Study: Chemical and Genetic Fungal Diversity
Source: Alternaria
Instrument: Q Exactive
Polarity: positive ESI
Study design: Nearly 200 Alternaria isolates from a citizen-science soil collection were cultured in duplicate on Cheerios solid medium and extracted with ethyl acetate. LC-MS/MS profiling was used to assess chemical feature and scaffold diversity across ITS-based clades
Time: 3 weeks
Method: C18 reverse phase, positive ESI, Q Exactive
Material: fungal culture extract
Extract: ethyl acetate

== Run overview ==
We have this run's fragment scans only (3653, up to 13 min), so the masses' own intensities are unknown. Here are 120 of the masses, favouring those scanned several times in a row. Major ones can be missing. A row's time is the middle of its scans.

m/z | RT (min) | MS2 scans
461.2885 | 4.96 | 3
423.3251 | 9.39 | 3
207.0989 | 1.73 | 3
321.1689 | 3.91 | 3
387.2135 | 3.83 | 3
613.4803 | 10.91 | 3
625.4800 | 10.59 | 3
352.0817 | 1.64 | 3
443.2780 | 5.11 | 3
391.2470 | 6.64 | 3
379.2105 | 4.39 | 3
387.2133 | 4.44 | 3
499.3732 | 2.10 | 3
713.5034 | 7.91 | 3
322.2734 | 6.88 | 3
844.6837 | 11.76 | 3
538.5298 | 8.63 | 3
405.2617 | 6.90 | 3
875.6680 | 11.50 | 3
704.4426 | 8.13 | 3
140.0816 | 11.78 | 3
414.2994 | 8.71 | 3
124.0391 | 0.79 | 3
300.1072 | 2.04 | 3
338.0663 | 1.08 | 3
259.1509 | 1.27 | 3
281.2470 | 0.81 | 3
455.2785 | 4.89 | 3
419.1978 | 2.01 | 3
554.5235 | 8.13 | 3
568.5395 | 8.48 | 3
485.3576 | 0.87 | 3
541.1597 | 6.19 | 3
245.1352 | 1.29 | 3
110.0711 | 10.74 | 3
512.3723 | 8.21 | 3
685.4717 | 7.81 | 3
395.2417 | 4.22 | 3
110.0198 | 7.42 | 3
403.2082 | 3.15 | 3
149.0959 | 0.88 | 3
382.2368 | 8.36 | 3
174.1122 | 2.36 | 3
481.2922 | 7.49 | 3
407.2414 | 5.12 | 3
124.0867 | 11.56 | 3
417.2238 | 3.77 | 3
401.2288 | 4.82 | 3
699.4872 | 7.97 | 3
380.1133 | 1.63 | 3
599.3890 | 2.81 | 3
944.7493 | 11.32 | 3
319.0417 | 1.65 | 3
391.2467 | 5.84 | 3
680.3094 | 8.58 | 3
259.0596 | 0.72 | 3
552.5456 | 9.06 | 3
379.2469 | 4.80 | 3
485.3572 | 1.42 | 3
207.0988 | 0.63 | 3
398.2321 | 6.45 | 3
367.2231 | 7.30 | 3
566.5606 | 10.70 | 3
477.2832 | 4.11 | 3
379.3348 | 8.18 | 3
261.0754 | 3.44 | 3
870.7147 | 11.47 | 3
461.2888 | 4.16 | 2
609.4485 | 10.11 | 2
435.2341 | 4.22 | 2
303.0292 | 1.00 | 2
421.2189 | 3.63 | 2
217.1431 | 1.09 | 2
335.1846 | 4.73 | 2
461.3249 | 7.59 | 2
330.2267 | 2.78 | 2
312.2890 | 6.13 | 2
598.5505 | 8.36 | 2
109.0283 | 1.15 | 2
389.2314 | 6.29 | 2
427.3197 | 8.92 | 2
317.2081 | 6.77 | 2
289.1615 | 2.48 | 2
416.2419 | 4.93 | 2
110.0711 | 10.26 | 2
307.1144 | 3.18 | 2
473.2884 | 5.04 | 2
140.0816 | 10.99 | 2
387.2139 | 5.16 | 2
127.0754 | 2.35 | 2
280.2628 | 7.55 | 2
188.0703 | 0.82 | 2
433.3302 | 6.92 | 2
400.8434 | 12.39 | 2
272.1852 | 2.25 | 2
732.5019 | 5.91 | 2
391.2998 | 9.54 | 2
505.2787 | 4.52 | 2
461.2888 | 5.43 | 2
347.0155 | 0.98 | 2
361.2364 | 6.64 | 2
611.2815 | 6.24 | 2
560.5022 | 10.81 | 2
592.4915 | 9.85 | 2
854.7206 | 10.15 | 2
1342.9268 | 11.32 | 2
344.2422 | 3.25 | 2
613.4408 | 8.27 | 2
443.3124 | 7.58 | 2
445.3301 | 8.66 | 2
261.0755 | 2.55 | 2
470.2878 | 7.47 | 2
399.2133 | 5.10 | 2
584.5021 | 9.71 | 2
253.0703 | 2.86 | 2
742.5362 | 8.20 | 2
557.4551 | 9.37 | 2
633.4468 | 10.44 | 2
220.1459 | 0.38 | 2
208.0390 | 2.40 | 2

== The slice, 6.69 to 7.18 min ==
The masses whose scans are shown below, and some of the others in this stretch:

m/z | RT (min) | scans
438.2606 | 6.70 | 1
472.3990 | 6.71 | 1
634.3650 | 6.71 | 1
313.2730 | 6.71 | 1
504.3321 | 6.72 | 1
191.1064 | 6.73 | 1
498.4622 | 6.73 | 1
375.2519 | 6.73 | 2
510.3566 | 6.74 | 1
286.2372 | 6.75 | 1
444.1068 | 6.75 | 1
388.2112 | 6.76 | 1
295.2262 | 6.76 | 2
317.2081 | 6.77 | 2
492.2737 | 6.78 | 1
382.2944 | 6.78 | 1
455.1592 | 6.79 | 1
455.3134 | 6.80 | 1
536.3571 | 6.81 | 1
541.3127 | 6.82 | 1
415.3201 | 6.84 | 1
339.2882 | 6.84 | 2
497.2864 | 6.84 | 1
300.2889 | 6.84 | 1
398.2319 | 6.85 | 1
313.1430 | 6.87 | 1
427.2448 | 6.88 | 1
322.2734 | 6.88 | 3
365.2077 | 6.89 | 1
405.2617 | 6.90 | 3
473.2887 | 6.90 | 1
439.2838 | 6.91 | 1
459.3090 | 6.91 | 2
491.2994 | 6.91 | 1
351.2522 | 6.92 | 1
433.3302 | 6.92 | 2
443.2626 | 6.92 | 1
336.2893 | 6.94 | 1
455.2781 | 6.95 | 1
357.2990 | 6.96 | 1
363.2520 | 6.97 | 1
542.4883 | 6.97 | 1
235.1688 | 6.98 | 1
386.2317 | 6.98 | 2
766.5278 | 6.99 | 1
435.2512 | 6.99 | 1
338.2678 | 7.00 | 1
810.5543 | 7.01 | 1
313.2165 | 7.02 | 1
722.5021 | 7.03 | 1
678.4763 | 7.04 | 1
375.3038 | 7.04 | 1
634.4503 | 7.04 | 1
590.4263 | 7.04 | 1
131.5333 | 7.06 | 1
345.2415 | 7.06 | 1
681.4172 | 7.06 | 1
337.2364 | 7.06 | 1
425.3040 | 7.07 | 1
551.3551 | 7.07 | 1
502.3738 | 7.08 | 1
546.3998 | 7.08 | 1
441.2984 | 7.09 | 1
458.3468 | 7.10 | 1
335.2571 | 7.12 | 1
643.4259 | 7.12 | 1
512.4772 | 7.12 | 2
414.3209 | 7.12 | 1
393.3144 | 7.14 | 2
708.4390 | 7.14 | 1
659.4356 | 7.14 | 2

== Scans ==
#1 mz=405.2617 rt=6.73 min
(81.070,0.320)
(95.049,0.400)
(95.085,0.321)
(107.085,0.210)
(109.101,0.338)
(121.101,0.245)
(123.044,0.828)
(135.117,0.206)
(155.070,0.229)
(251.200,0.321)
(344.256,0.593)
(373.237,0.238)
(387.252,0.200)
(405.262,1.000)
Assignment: C24H37O5+; most likely C24H36O5 as [M+H]+. No structure assigned. Class: Prenol lipids.
Fragment ions:
m/z 81.070 C6H9+
m/z 95.049 C6H7O+
m/z 95.085 C7H11+
m/z 107.085 C8H11+
m/z 109.101 C8H13+
m/z 123.044 C7H7O2+
m/z 135.117 C10H15+
m/z 155.070 C8H11O3+
m/z 251.200 C16H27O2+
m/z 373.237 C23H33O4+ (CH4O lost)
m/z 387.252 C24H35O4+ (H2O lost)
m/z 405.262 C24H37O5+ (precursor)

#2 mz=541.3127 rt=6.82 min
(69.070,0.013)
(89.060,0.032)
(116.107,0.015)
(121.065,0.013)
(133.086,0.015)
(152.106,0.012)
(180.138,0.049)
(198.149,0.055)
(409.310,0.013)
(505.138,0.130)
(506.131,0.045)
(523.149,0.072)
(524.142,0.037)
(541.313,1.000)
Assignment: Composition C30H46NaO7+; not identified further. This scan alone may not settle the call.

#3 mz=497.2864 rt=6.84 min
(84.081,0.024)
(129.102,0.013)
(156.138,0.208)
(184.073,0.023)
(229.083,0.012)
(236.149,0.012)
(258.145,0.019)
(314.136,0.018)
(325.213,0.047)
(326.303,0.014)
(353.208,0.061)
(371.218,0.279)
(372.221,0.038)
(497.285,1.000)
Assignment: C28H42NaO6+; most likely C28H42O6 as [M+Na]+. No structure assigned.
Fragment ions:
m/z 229.083 C12H14NaO3+
m/z 325.213 C20H30NaO2+
m/z 353.208 C21H30NaO3+
m/z 371.218 C21H32NaO4+
m/z 497.285 C28H42NaO6+ (precursor)

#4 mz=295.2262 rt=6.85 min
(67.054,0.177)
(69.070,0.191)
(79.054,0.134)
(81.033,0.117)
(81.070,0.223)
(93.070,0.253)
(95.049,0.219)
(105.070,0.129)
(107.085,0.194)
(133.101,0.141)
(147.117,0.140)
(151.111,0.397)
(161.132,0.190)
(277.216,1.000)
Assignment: Tentatively the lipid FA 18:3;O (C18H30O3, [M+H]+).
Fragment ions:
m/z 67.054 C5H7+
m/z 69.070 C5H9+
m/z 79.054 C6H7+
m/z 81.033 C5H5O+
m/z 81.070 C6H9+
m/z 93.070 C7H9+
m/z 95.049 C6H7O+
m/z 105.070 C8H9+
m/z 107.085 C8H11+
m/z 133.101 C10H13+
m/z 147.117 C11H15+
m/z 151.111 C10H15O+
m/z 161.132 C12H17+
m/z 277.216 C18H29O2+ (H2O lost)

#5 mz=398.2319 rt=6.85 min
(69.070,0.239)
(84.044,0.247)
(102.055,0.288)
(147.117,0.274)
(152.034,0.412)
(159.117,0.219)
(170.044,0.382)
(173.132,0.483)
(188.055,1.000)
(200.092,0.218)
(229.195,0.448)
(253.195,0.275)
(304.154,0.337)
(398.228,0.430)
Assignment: C24H32NO4+; most likely C24H31NO4 as [M+H]+. No structure assigned. Class: Pyrrolines.
Ranked candidates for C24H31NO4 [M+H]+:
15% Altercrasin E, CC=CC1C=C2C=CC3CC(C)CCC3C2(C)C(=O)C12C(=O)NC(C(C)O)C2=O
10% CC=CC=CC1C=CC2CC(C)C=CC2C1(C)C(O)=C1C(=O)NC(C(C)O)C1=O (in silico)
75% something else
Fragment ions:
m/z 69.070 C5H9+
m/z 84.044 C4H6NO+
m/z 102.055 C4H8NO2+
m/z 147.117 C11H15+
m/z 152.034 C7H6NO3+
m/z 159.117 C12H15+
m/z 170.044 C7H8NO4+
m/z 173.132 C13H17+
m/z 200.092 C9H14NO4+
m/z 229.195 C17H25+
m/z 253.195 C19H25+
m/z 304.154 C17H22NO4+ (C7H10 lost)
m/z 398.228 C24H32NO4+ (precursor)

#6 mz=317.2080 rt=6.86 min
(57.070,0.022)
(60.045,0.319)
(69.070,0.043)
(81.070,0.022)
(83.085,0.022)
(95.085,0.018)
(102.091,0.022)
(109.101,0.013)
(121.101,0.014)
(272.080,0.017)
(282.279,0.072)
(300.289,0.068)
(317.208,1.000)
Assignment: Comes out with scan 4, and together they fit one molecule, C18H30O3, as [M+H]+ there and [M+Na]+ here. So this ion is probably C18H30NaO3+.

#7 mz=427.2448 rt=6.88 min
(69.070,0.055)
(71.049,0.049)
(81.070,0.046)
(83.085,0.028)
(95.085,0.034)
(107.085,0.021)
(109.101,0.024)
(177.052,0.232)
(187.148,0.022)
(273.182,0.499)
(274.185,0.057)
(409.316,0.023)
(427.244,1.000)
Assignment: Elutes with scan 1, and together they fit one molecule, C24H36O5, as [M+H]+ there and [M+Na]+ here. So this ion is probably C24H36NaO5+.
Fragment ions:
m/z 69.070 C5H9+
m/z 71.049 C4H7O+
m/z 81.070 C6H9+
m/z 83.085 C6H11+
m/z 95.085 C7H11+
m/z 107.085 C8H11+
m/z 109.101 C8H13+
m/z 177.052 C8H10NaO3+
m/z 187.148 C14H19+
m/z 273.182 C16H26NaO2+
m/z 427.244 C24H36NaO5+ (precursor)

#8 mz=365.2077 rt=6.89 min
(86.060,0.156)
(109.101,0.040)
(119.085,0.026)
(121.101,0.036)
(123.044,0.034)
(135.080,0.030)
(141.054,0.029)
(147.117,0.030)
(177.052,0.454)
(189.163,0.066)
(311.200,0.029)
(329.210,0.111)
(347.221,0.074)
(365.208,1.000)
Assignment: C22H30NaO3+; most likely C22H30O3 as [M+Na]+. No structure assigned.
Fragment ions:
m/z 109.101 C8H13+
m/z 119.085 C9H11+
m/z 123.044 C7H7O2+
m/z 135.080 C9H11O+
m/z 141.054 C7H9O3+
m/z 147.117 C11H15+
m/z 177.052 C8H10NaO3+
m/z 189.163 C14H21+
m/z 311.200 C21H27O2+ (CH3NaO lost)
m/z 329.210 C21H29O3+ (CHNa lost)
m/z 365.208 C22H30NaO3+ (precursor)

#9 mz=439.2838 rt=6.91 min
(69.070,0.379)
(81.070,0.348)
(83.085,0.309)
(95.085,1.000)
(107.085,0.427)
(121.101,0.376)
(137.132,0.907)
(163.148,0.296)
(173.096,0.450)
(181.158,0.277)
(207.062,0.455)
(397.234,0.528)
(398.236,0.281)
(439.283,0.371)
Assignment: C28H39O4+; most likely C28H38O4 as [M+H]+. No structure assigned. This scan alone may not settle the call.
Fragment ions:
m/z 69.070 C5H9+
m/z 81.070 C6H9+
m/z 83.085 C6H11+
m/z 95.085 C7H11+
m/z 107.085 C8H11+
m/z 137.132 C10H17+
m/z 163.148 C12H19+
m/z 173.096 C12H13O+
m/z 181.158 C12H21O+
m/z 439.283 C28H39O4+ (precursor)

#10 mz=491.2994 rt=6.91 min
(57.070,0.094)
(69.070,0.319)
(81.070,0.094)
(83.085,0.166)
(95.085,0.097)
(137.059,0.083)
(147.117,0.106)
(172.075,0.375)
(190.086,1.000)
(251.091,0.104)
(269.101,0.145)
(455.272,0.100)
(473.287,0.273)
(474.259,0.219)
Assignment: Best ion formula, uncertain: C28H43O7+.

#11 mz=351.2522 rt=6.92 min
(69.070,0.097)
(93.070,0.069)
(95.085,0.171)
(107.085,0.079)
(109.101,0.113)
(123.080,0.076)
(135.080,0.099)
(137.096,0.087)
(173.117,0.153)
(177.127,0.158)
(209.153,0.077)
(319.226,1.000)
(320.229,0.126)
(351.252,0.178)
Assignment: C21H35O4+; most likely C21H34O4 as [M+H]+. No structure assigned.
Fragment ions:
m/z 69.070 C5H9+
m/z 93.070 C7H9+
m/z 95.085 C7H11+
m/z 107.085 C8H11+
m/z 109.101 C8H13+
m/z 123.080 C8H11O+
m/z 135.080 C9H11O+
m/z 137.096 C9H13O+
m/z 173.117 C9H17O3+
m/z 177.127 C12H17O+
m/z 209.153 C13H21O2+
m/z 319.226 C20H31O3+ (CH4O lost)
m/z 351.252 C21H35O4+ (precursor)

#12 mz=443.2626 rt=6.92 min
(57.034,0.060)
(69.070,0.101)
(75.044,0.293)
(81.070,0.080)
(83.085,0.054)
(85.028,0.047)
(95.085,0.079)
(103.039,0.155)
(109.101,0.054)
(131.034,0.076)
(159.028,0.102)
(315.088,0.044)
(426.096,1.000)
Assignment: C23H39O8+; most likely C23H38O8 as [M+H]+. No structure assigned. Much of the strong signal is not assigned to this ion.

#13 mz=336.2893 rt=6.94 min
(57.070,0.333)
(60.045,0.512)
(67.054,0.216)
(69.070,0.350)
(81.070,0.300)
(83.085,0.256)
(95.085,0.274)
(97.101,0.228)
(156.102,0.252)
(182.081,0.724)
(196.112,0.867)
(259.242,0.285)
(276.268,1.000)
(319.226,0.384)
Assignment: Composition C21H38NO2+; not identified further.
Ranked candidates for C21H39NO3 [M+H-H2O]+:
13% CCCCCCCCCCCCCC1=C(C(O)C(CO)NC(C)=O)C1
87% something else
Fragment ions:
m/z 57.070 C4H9+
m/z 60.045 C2H6NO+
m/z 67.054 C5H7+
m/z 69.070 C5H9+
m/z 81.070 C6H9+
m/z 83.085 C6H11+
m/z 95.085 C7H11+
m/z 97.101 C7H13+
m/z 156.102 C8H14NO2+
m/z 259.242 C19H31+ (C2H7NO2 lost)
m/z 276.268 C19H34N+ (C2H4O2 lost)

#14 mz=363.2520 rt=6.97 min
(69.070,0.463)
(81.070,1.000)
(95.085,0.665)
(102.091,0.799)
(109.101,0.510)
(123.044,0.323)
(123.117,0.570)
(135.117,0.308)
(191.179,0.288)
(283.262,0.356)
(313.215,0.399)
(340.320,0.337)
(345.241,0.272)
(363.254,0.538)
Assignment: C22H35O4+; most likely C22H34O4 as [M+H]+. No structure assigned. Class: Prenol lipids.
Fragment ions:
m/z 69.070 C5H9+
m/z 81.070 C6H9+
m/z 95.085 C7H11+
m/z 109.101 C8H13+
m/z 123.044 C7H7O2+
m/z 123.117 C9H15+
m/z 135.117 C10H15+
m/z 191.179 C14H23+
m/z 313.215 C21H29O2+
m/z 345.241 C22H33O3+ (H2O lost)
m/z 363.254 C22H35O4+ (precursor)

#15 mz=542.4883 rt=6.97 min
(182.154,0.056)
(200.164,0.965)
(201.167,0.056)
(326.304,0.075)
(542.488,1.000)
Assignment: Best ion formula, uncertain: C31H64N3O4+.
Fragment ions:
m/z 182.154 C11H20NO+
m/z 200.164 C11H22NO2+
m/z 326.304 C20H40NO2+
m/z 542.488 C31H64N3O4+ (precursor)

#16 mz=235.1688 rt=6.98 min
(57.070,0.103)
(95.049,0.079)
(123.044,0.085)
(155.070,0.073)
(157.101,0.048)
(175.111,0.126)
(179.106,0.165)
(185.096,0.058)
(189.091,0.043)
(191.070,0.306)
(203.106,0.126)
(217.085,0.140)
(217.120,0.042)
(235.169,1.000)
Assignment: C15H23O2+; most likely C15H22O2 as [M+H]+. No structure assigned.

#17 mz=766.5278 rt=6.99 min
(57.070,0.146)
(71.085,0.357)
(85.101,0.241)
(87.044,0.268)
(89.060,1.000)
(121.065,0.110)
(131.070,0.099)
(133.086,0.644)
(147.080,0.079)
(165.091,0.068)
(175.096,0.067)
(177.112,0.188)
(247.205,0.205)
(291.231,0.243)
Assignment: Tentatively CCCCCCCCCc1ccc(OCCOCCOCCOCCOCCOCCOCCOCCOCCOCCOCCOCCO)cc1 or a related isomer (C39H72O13, [M+NH4]+).
Ranked candidates for C39H72O13 [M+NH4]+:
33% CCCCCCCCCc1ccc(OCCOCCOCCOCCOCCOCCOCCOCCOCCOCCOCCOCCO)cc1
4% CCCCCCC(C)(C)c1ccc(OCCOCCOCCOCCOCCOCCOCCOCCOCCOCCOCCOCCO)cc1
63% something else
Fragment ions:
m/z 57.070 C4H9+
m/z 71.085 C5H11+
m/z 85.101 C6H13+
m/z 87.044 C4H7O2+
m/z 89.060 C4H9O2+
m/z 121.065 C8H9O+
m/z 131.070 C6H11O3+
m/z 133.086 C6H13O3+
m/z 147.080 C10H11O+
m/z 165.091 C10H13O2+
m/z 175.096 C8H15O4+
m/z 177.112 C8H17O4+
m/z 247.205 C17H27O+
m/z 291.231 C19H31O2+

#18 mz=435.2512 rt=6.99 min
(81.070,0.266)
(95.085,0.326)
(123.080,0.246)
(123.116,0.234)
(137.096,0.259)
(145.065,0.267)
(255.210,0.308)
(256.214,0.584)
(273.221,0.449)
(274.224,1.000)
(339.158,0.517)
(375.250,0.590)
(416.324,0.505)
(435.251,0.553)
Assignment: Best ion formula, uncertain: C26H36NaO4+. This ion alone may not settle the call.
Fragment ions:
m/z 81.070 C6H9+
m/z 95.085 C7H11+
m/z 123.080 C8H11O+
m/z 123.116 C9H15+
m/z 137.096 C9H13O+
m/z 145.065 C10H9O+
m/z 255.210 C19H27+
m/z 273.221 C19H29O+
m/z 435.251 C26H36NaO4+ (precursor)

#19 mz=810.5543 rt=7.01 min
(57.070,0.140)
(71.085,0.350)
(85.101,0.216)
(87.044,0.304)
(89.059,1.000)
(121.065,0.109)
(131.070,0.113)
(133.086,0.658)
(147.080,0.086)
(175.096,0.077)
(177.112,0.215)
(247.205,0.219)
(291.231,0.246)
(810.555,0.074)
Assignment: Tentatively CCCCCCCCCc1ccc(OCCOCCOCCOCCOCCOCCOCCOCCOCCOCCOCCOCCOCCO)cc1 or a related isomer (C41H76O14, [M+NH4]+).
Ranked candidates for C41H76O14 [M+NH4]+:
23% CCCCCCCCCc1ccc(OCCOCCOCCOCCOCCOCCOCCOCCOCCOCCOCCOCCOCCO)cc1
5% CCCCCCC(C)(C)c1ccc(OCCOCCOCCOCCOCCOCCOCCOCCOCCOCCOCCOCCOCCO)cc1
5% CCC(C)CCC(CC)c1ccc(OCCOCCOCCOCCOCCOCCOCCOCCOCCOCCOCCOCCOCCO)cc1
3% CCCCCC(C)(CC)c1ccc(OCCOCCOCCOCCOCCOCCOCCOCCOCCOCCOCCOCCOCCO)cc1
64% something else
Fragment ions:
m/z 57.070 C4H9+
m/z 71.085 C5H11+
m/z 85.101 C6H13+
m/z 87.044 C4H7O2+
m/z 89.059 C4H9O2+
m/z 121.065 C8H9O+
m/z 131.070 C6H11O3+
m/z 133.086 C6H13O3+
m/z 147.080 C10H11O+
m/z 175.096 C8H15O4+
m/z 177.112 C8H17O4+
m/z 247.205 C17H27O+
m/z 291.231 C19H31O2+
m/z 810.555 C41H80NO14+ (precursor)

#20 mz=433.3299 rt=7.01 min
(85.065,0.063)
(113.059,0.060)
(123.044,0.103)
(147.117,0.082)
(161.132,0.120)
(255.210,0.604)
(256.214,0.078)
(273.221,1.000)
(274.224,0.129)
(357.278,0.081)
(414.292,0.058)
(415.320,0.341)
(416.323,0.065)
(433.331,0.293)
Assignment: C27H45O4+; most likely C27H44O4 as [M+H]+. No structure assigned.
Fragment ions:
m/z 85.065 C5H9O+
m/z 113.059 C6H9O2+
m/z 123.044 C7H7O2+
m/z 147.117 C11H15+
m/z 161.132 C12H17+
m/z 255.210 C19H27+
m/z 273.221 C19H29O+
m/z 357.278 C24H37O2+ (C3H8O2 lost)
m/z 415.320 C27H43O3+ (H2O lost)
m/z 433.331 C27H45O4+ (precursor)

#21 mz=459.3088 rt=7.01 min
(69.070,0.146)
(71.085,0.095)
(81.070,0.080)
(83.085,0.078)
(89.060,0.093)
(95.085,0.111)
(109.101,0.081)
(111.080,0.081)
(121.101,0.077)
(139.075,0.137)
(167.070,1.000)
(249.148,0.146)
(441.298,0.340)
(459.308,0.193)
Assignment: Composition C28H43O5+; not identified further.
Fragment ions:
m/z 69.070 C5H9+
m/z 71.085 C5H11+
m/z 81.070 C6H9+
m/z 83.085 C6H11+
m/z 95.085 C7H11+
m/z 109.101 C8H13+
m/z 111.080 C7H11O+
m/z 139.075 C8H11O2+
m/z 167.070 C9H11O3+
m/z 249.148 C15H21O3+
m/z 441.298 C28H41O4+ (H2O lost)
m/z 459.308 C28H43O5+ (precursor)

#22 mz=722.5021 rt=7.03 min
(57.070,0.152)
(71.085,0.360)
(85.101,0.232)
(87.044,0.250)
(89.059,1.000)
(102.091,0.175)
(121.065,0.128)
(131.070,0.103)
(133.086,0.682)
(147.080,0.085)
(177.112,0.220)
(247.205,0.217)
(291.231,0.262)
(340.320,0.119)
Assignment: Tentatively CCCCCCCCCc1ccc(OCCOCCOCCOCCOCCOCCOCCOCCOCCOCCOCCO)cc1 or a related isomer (C37H68O12, [M+NH4]+). Class: Phenol ethers.
Ranked candidates for C37H68O12 [M+NH4]+:
37% CCCCCCCCCc1ccc(OCCOCCOCCOCCOCCOCCOCCOCCOCCOCCOCCO)cc1
11% CCCCCCC(C)(C)c1ccc(OCCOCCOCCOCCOCCOCCOCCOCCOCCOCCOCCO)cc1
6% CCC(C)CCC(CC)c1ccc(OCCOCCOCCOCCOCCOCCOCCOCCOCCOCCOCCO)cc1
46% something else
Fragment ions:
m/z 57.070 C4H9+
m/z 71.085 C5H11+
m/z 85.101 C6H13+
m/z 87.044 C4H7O2+
m/z 89.059 C4H9O2+
m/z 121.065 C8H9O+
m/z 131.070 C6H11O3+
m/z 133.086 C6H13O3+
m/z 147.080 C10H11O+
m/z 177.112 C8H17O4+
m/z 247.205 C17H27O+
m/z 291.231 C19H31O2+
m/z 340.320 C21H42NO2+

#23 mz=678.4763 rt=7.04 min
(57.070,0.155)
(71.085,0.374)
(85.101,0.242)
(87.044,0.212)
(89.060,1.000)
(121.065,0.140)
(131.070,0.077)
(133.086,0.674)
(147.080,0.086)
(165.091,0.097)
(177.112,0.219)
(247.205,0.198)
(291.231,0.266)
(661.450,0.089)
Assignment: Tentatively CCCCCCCCCc1ccc(OCCOCCOCCOCCOCCOCCOCCOCCOCCOCCO)cc1 or a related isomer (C35H64O11, [M+NH4]+).
Ranked candidates for C35H64O11 [M+NH4]+:
18% CCCCCCCCCc1ccc(OCCOCCOCCOCCOCCOCCOCCOCCOCCOCCO)cc1
14% CCCCCCC(C)(C)c1ccc(OCCOCCOCCOCCOCCOCCOCCOCCOCCOCCO)cc1
6% CC(C)CC(C)CC(C)c1ccc(OCCOCCOCCOCCOCCOCCOCCOCCOCCOCCO)cc1
62% something else
Fragment ions:
m/z 57.070 C4H9+
m/z 71.085 C5H11+
m/z 85.101 C6H13+
m/z 87.044 C4H7O2+
m/z 89.060 C4H9O2+
m/z 121.065 C8H9O+
m/z 131.070 C6H11O3+
m/z 133.086 C6H13O3+
m/z 147.080 C10H11O+
m/z 165.091 C10H13O2+
m/z 177.112 C8H17O4+
m/z 247.205 C17H27O+
m/z 291.231 C19H31O2+
m/z 661.450 C35H65O11+ (NH3 lost)

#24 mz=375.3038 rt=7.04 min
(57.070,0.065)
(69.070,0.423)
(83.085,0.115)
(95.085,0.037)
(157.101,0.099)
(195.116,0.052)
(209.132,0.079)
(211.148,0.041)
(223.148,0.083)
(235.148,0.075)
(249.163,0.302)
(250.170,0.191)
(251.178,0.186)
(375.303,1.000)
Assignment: Composition C28H39+; not identified further.
Fragment ions:
m/z 57.070 C4H9+
m/z 69.070 C5H9+
m/z 83.085 C6H11+
m/z 95.085 C7H11+
m/z 157.101 C12H13+
m/z 195.116 C15H15+
m/z 209.132 C16H17+
m/z 211.148 C16H19+
m/z 223.148 C17H19+
m/z 235.148 C18H19+
m/z 249.163 C19H21+
m/z 250.170 C19H22+•
m/z 251.178 C19H23+
m/z 375.303 C28H39+ (precursor)

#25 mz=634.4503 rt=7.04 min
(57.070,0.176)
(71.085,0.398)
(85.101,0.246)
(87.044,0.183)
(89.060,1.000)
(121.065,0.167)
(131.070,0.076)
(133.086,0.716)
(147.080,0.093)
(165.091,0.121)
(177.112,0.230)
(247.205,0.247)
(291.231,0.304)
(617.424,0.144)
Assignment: [M+NH4]+, C33H60O10, CCCCCCCCCc1ccc(OCCOCCOCCOCCOCCOCCOCCOCCOCCO)cc1, Nonoxynol-9 [level 2].
Fragment ions:
m/z 57.070 C4H9+ (piece *CCCC)
m/z 71.085 C5H11+ (piece *CCCCC)
m/z 85.101 C6H13+ (piece *CCCCCC)
m/z 87.044 C4H7O2+
m/z 89.060 C4H9O2+ (piece *CCOCCO)
m/z 121.065 C8H9O+
m/z 131.070 C6H11O3+
m/z 133.086 C6H13O3+ (piece *CCOCCOCCO)
m/z 147.080 C10H11O+
m/z 165.091 C10H13O2+
m/z 177.112 C8H17O4+ (piece *CCOCCOCCOCCO)
m/z 247.205 C17H27O+ (piece *CCOc1ccc(CCCCCCCCC)cc1)
m/z 291.231 C19H31O2+ (piece *CCOCCOc1ccc(CCCCCCCCC)cc1)
m/z 617.424 C33H61O10+ (NH3 lost)

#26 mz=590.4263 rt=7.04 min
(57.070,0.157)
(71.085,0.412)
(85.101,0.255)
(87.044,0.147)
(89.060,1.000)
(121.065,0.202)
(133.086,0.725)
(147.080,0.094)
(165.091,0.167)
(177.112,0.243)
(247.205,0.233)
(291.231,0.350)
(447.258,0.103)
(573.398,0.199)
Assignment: Tentatively CCCCCCCCCc1ccc(OCCOCCOCCOCCOCCOCCOCCOCCO)cc1 or a related isomer (C31H56O9, [M+NH4]+). Class: Phenol ethers.
Ranked candidates for C31H56O9 [M+NH4]+:
30% CCCCCCCCCc1ccc(OCCOCCOCCOCCOCCOCCOCCOCCO)cc1
20% CCCCCCC(C)(C)c1ccc(OCCOCCOCCOCCOCCOCCOCCOCCO)cc1
50% something else
Fragment ions:
m/z 57.070 C4H9+
m/z 71.085 C5H11+
m/z 85.101 C6H13+
m/z 87.044 C4H7O2+
m/z 121.065 C8H9O+
m/z 147.080 C10H11O+
m/z 165.091 C10H13O2+
m/z 247.205 C17H27O+
m/z 291.231 C19H31O2+
m/z 447.258 C22H39O9+
m/z 573.398 C31H57O9+ (NH3 lost)

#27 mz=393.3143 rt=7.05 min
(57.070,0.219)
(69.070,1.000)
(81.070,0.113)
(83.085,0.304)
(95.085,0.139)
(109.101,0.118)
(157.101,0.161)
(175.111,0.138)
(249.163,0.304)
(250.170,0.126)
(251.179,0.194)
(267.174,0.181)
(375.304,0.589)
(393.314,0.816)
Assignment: Composition C28H41O+; not identified further.
Fragment ions:
m/z 57.070 C4H9+
m/z 69.070 C5H9+
m/z 81.070 C6H9+
m/z 83.085 C6H11+
m/z 95.085 C7H11+
m/z 109.101 C8H13+
m/z 157.101 C12H13+
m/z 175.111 C12H15O+
m/z 249.163 C19H21+
m/z 251.179 C19H23+
m/z 267.174 C19H23O+
m/z 375.304 C28H39+ (H2O lost)
m/z 393.314 C28H41O+ (precursor)

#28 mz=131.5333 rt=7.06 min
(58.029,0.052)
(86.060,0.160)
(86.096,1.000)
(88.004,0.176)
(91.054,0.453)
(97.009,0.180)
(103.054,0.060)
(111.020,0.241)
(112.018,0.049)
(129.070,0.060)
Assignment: No confident formula. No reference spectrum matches.

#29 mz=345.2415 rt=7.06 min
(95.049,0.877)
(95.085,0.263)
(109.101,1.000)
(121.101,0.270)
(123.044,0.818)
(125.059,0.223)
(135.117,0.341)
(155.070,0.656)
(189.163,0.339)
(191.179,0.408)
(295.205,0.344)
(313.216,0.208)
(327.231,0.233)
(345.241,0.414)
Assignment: Composition C22H33O3+; not identified further.
Fragment ions:
m/z 95.049 C6H7O+
m/z 95.085 C7H11+
m/z 109.101 C8H13+
m/z 123.044 C7H7O2+
m/z 125.059 C7H9O2+
m/z 135.117 C10H15+
m/z 155.070 C8H11O3+
m/z 189.163 C14H21+
m/z 191.179 C14H23+
m/z 295.205 C21H27O+
m/z 313.216 C21H29O2+ (CH4O lost)
m/z 327.231 C22H31O2+ (H2O lost)
m/z 345.241 C22H33O3+ (precursor)

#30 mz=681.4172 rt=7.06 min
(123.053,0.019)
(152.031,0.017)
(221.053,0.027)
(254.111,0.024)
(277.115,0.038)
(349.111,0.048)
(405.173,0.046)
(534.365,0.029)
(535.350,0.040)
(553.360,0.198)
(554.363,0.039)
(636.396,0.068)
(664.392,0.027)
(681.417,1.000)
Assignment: Tentatively Fusaristatin A, C=C1NC(=O)C(C)C(CCC(C)C(=O)C=CC(C)=CCCC(C)CCCCCC)OC(=O)C(CCC(N)=O)NC(=O)C(C)CNC1=O or a related isomer (C36H58N4O7, [M+Na]+).
Fragment ions:
m/z 123.053 C4H8N2NaO+
m/z 152.031 C5H7NNaO3+
m/z 221.053 C8H10N2NaO4+
m/z 254.111 C9H17N3NaO4+
m/z 277.115 C12H18N2NaO4+
m/z 349.111 C13H18N4NaO6+
m/z 405.173 C17H26N4NaO6+
m/z 534.365 C31H49N3NaO3+
m/z 636.396 C35H55N3NaO6+ (CH3NO lost)
m/z 664.392 C36H55N3NaO7+ (NH3 lost)
m/z 681.417 C36H58N4NaO7+ (precursor)

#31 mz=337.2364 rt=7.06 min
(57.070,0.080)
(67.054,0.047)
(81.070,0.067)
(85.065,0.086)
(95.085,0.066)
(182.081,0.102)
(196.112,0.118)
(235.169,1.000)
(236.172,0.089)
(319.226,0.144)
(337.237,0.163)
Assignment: Composition C20H33O4+; not identified further.
Fragment ions:
m/z 57.070 C4H9+
m/z 67.054 C5H7+
m/z 81.070 C6H9+
m/z 85.065 C5H9O+
m/z 95.085 C7H11+
m/z 235.169 C15H23O2+
m/z 319.226 C20H31O3+ (H2O lost)
m/z 337.237 C20H33O4+ (precursor)

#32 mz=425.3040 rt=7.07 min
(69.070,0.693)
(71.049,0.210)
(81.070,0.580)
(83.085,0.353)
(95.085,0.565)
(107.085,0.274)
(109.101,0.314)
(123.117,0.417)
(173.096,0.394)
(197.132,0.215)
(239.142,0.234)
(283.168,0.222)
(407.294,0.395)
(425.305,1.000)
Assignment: Composition C28H41O3+; not identified further. Class: Steroids and steroid derivatives.
Fragment ions:
m/z 69.070 C5H9+
m/z 71.049 C4H7O+
m/z 81.070 C6H9+
m/z 83.085 C6H11+
m/z 95.085 C7H11+
m/z 107.085 C8H11+
m/z 109.101 C8H13+
m/z 123.117 C9H15+
m/z 173.096 C12H13O+
m/z 197.132 C15H17+
m/z 239.142 C17H19O+
m/z 283.168 C19H23O2+
m/z 407.294 C28H39O2+ (H2O lost)
m/z 425.305 C28H41O3+ (precursor)

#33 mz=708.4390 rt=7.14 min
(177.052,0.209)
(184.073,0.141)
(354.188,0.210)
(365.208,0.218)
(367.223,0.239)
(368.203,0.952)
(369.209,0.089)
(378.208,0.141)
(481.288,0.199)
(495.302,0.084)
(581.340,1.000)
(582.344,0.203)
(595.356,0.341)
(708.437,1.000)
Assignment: C35H63N3NaO10+; most likely C35H63N3O10 as [M+Na]+. No structure assigned.
Fragment ions:
m/z 177.052 C8H10NaO3+
m/z 367.223 C22H32NaO3+
m/z 368.203 C17H31NNaO6+
m/z 495.302 C24H44N2NaO7+
m/z 581.340 C28H50N2NaO9+
m/z 708.437 C35H63N3NaO10+ (precursor)

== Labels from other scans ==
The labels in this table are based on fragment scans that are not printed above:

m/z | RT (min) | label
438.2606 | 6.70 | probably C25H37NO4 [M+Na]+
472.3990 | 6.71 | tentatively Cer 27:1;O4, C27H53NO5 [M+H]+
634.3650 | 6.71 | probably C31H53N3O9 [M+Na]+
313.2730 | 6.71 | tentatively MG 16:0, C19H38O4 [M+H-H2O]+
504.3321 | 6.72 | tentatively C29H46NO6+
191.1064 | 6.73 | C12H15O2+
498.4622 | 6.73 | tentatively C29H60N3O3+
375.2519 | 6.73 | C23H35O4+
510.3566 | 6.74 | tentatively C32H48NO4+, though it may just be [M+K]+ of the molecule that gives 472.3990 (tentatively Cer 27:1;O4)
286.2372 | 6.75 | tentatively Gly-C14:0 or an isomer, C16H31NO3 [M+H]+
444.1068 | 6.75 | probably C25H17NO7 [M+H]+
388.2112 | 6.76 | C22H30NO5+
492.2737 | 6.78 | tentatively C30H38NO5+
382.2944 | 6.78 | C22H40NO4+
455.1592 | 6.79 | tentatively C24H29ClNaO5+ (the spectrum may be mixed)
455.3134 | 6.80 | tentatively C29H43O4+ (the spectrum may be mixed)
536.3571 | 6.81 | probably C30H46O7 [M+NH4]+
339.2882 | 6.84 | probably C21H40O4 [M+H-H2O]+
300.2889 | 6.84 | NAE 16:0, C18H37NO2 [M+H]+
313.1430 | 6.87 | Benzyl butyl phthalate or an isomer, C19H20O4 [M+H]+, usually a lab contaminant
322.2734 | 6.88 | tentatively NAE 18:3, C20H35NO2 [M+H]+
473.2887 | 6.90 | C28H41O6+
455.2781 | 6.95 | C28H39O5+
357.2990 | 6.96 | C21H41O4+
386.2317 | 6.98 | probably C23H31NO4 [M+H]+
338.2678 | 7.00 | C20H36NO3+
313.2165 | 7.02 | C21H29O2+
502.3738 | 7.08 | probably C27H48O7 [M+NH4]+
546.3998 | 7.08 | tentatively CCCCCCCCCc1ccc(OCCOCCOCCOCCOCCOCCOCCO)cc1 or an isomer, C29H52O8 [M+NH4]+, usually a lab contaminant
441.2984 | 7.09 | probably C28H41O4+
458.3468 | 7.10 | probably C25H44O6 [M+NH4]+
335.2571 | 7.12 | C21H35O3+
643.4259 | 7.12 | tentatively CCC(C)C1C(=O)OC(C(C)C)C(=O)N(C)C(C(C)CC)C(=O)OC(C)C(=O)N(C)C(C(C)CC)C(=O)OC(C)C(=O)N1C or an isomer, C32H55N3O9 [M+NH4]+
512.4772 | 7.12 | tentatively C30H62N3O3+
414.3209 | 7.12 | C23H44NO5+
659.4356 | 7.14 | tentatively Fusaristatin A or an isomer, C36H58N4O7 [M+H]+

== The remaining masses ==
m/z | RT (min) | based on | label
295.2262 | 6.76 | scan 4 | tentatively FA 18:3;O, C18H30O3 [M+H]+
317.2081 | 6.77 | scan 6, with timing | probably [M+Na]+ of the molecule that gives 295.2262 (tentatively FA 18:3;O)
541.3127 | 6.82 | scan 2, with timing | probably [M+Na]+ of the molecule that gives 536.3571 (C30H46O7)
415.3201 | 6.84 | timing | probably [M+H-H2O]+ of the molecule that gives 433.3302 (C27H44O4)
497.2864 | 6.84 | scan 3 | probably C28H42O6 [M+Na]+
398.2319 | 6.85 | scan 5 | probably C24H31NO4 [M+H]+
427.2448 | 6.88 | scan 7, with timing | probably [M+Na]+ of the molecule that gives 405.2617 (C24H36O5)
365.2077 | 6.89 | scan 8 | probably C22H30O3 [M+Na]+
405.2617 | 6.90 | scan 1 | probably C24H36O5 [M+H]+
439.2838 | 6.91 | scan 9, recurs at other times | probably C28H38O4 [M+H]+ (perhaps background, or a peak's tail)
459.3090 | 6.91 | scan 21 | C28H43O5+
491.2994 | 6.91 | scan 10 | tentatively C28H43O7+
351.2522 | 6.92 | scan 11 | probably C21H34O4 [M+H]+
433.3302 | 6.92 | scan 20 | probably C27H44O4 [M+H]+
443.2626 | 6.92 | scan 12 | probably C23H38O8 [M+H]+ (the spectrum may be mixed)
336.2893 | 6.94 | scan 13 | C21H38NO2+
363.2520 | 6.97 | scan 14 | probably C22H34O4 [M+H]+
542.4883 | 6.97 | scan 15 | tentatively C31H64N3O4+
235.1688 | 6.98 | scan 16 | probably C15H22O2 [M+H]+
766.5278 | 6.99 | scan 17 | tentatively CCCCCCCCCc1ccc(OCCOCCOCCOCCOCCOCCOCCOCCOCCOCCOCCOCCO)cc1 or an isomer, C39H72O13 [M+NH4]+, usually a lab contaminant
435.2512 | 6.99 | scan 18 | tentatively C26H36NaO4+
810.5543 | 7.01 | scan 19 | tentatively CCCCCCCCCc1ccc(OCCOCCOCCOCCOCCOCCOCCOCCOCCOCCOCCOCCOCCO)cc1 or an isomer, C41H76O14 [M+NH4]+, usually a lab contaminant
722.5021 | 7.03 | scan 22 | tentatively CCCCCCCCCc1ccc(OCCOCCOCCOCCOCCOCCOCCOCCOCCOCCOCCO)cc1 or an isomer, C37H68O12 [M+NH4]+, usually a lab contaminant
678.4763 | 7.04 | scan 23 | tentatively CCCCCCCCCc1ccc(OCCOCCOCCOCCOCCOCCOCCOCCOCCOCCO)cc1 or an isomer, C35H64O11 [M+NH4]+, usually a lab contaminant
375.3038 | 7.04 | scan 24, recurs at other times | C28H39+ (perhaps background, or a peak's tail)
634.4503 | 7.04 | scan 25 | putatively Nonoxynol-9, C33H60O10 [M+NH4]+, usually a lab contaminant
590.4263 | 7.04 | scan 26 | tentatively CCCCCCCCCc1ccc(OCCOCCOCCOCCOCCOCCOCCOCCO)cc1 or an isomer, C31H56O9 [M+NH4]+, usually a lab contaminant
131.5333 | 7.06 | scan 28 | unlabelled
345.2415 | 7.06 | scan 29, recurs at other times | C22H33O3+ (perhaps background, or a peak's tail)
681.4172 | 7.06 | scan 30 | tentatively Fusaristatin A or an isomer, C36H58N4O7 [M+Na]+
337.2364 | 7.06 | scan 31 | C20H33O4+
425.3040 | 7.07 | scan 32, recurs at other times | C28H41O3+ (perhaps background, or a peak's tail)
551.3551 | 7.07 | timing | probably [M+Na]+ of the molecule that gives 546.3998 (tentatively CCCCCCCCCc1ccc(OCCOCCOCCOCCOCCOCCOCCO)cc1 or an isomer), usually a lab contaminant
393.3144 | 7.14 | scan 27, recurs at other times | C28H41O+ (perhaps background, or a peak's tail)
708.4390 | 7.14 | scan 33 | probably C35H63N3O10 [M+Na]+

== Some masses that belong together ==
- At 6.76 min, 2 masses probably come from one molecule, tentatively FA 18:3;O (C18H30O3): 295.2262 [M+H]+ and 317.2081 [M+Na]+.
- At 6.81 min, 2 masses probably come from one molecule, C30H46O7: 536.3571 [M+NH4]+ and 541.3127 [M+Na]+.
- At 6.90 min, 2 masses probably come from one molecule, C24H36O5: 405.2617 [M+H]+ and 427.2448 [M+Na]+.
- At 6.92 min, 2 masses probably come from one molecule, C27H44O4: 433.3302 [M+H]+ and 415.3201 [M+H-H2O]+.
- At 7.08 min, 2 masses probably come from one molecule, tentatively CCCCCCCCCc1ccc(OCCOCCOCCOCCOCCOCCOCCO)cc1 or an isomer (C29H52O8), usually a lab contaminant: 546.3998 [M+NH4]+ and 551.3551 [M+Na]+.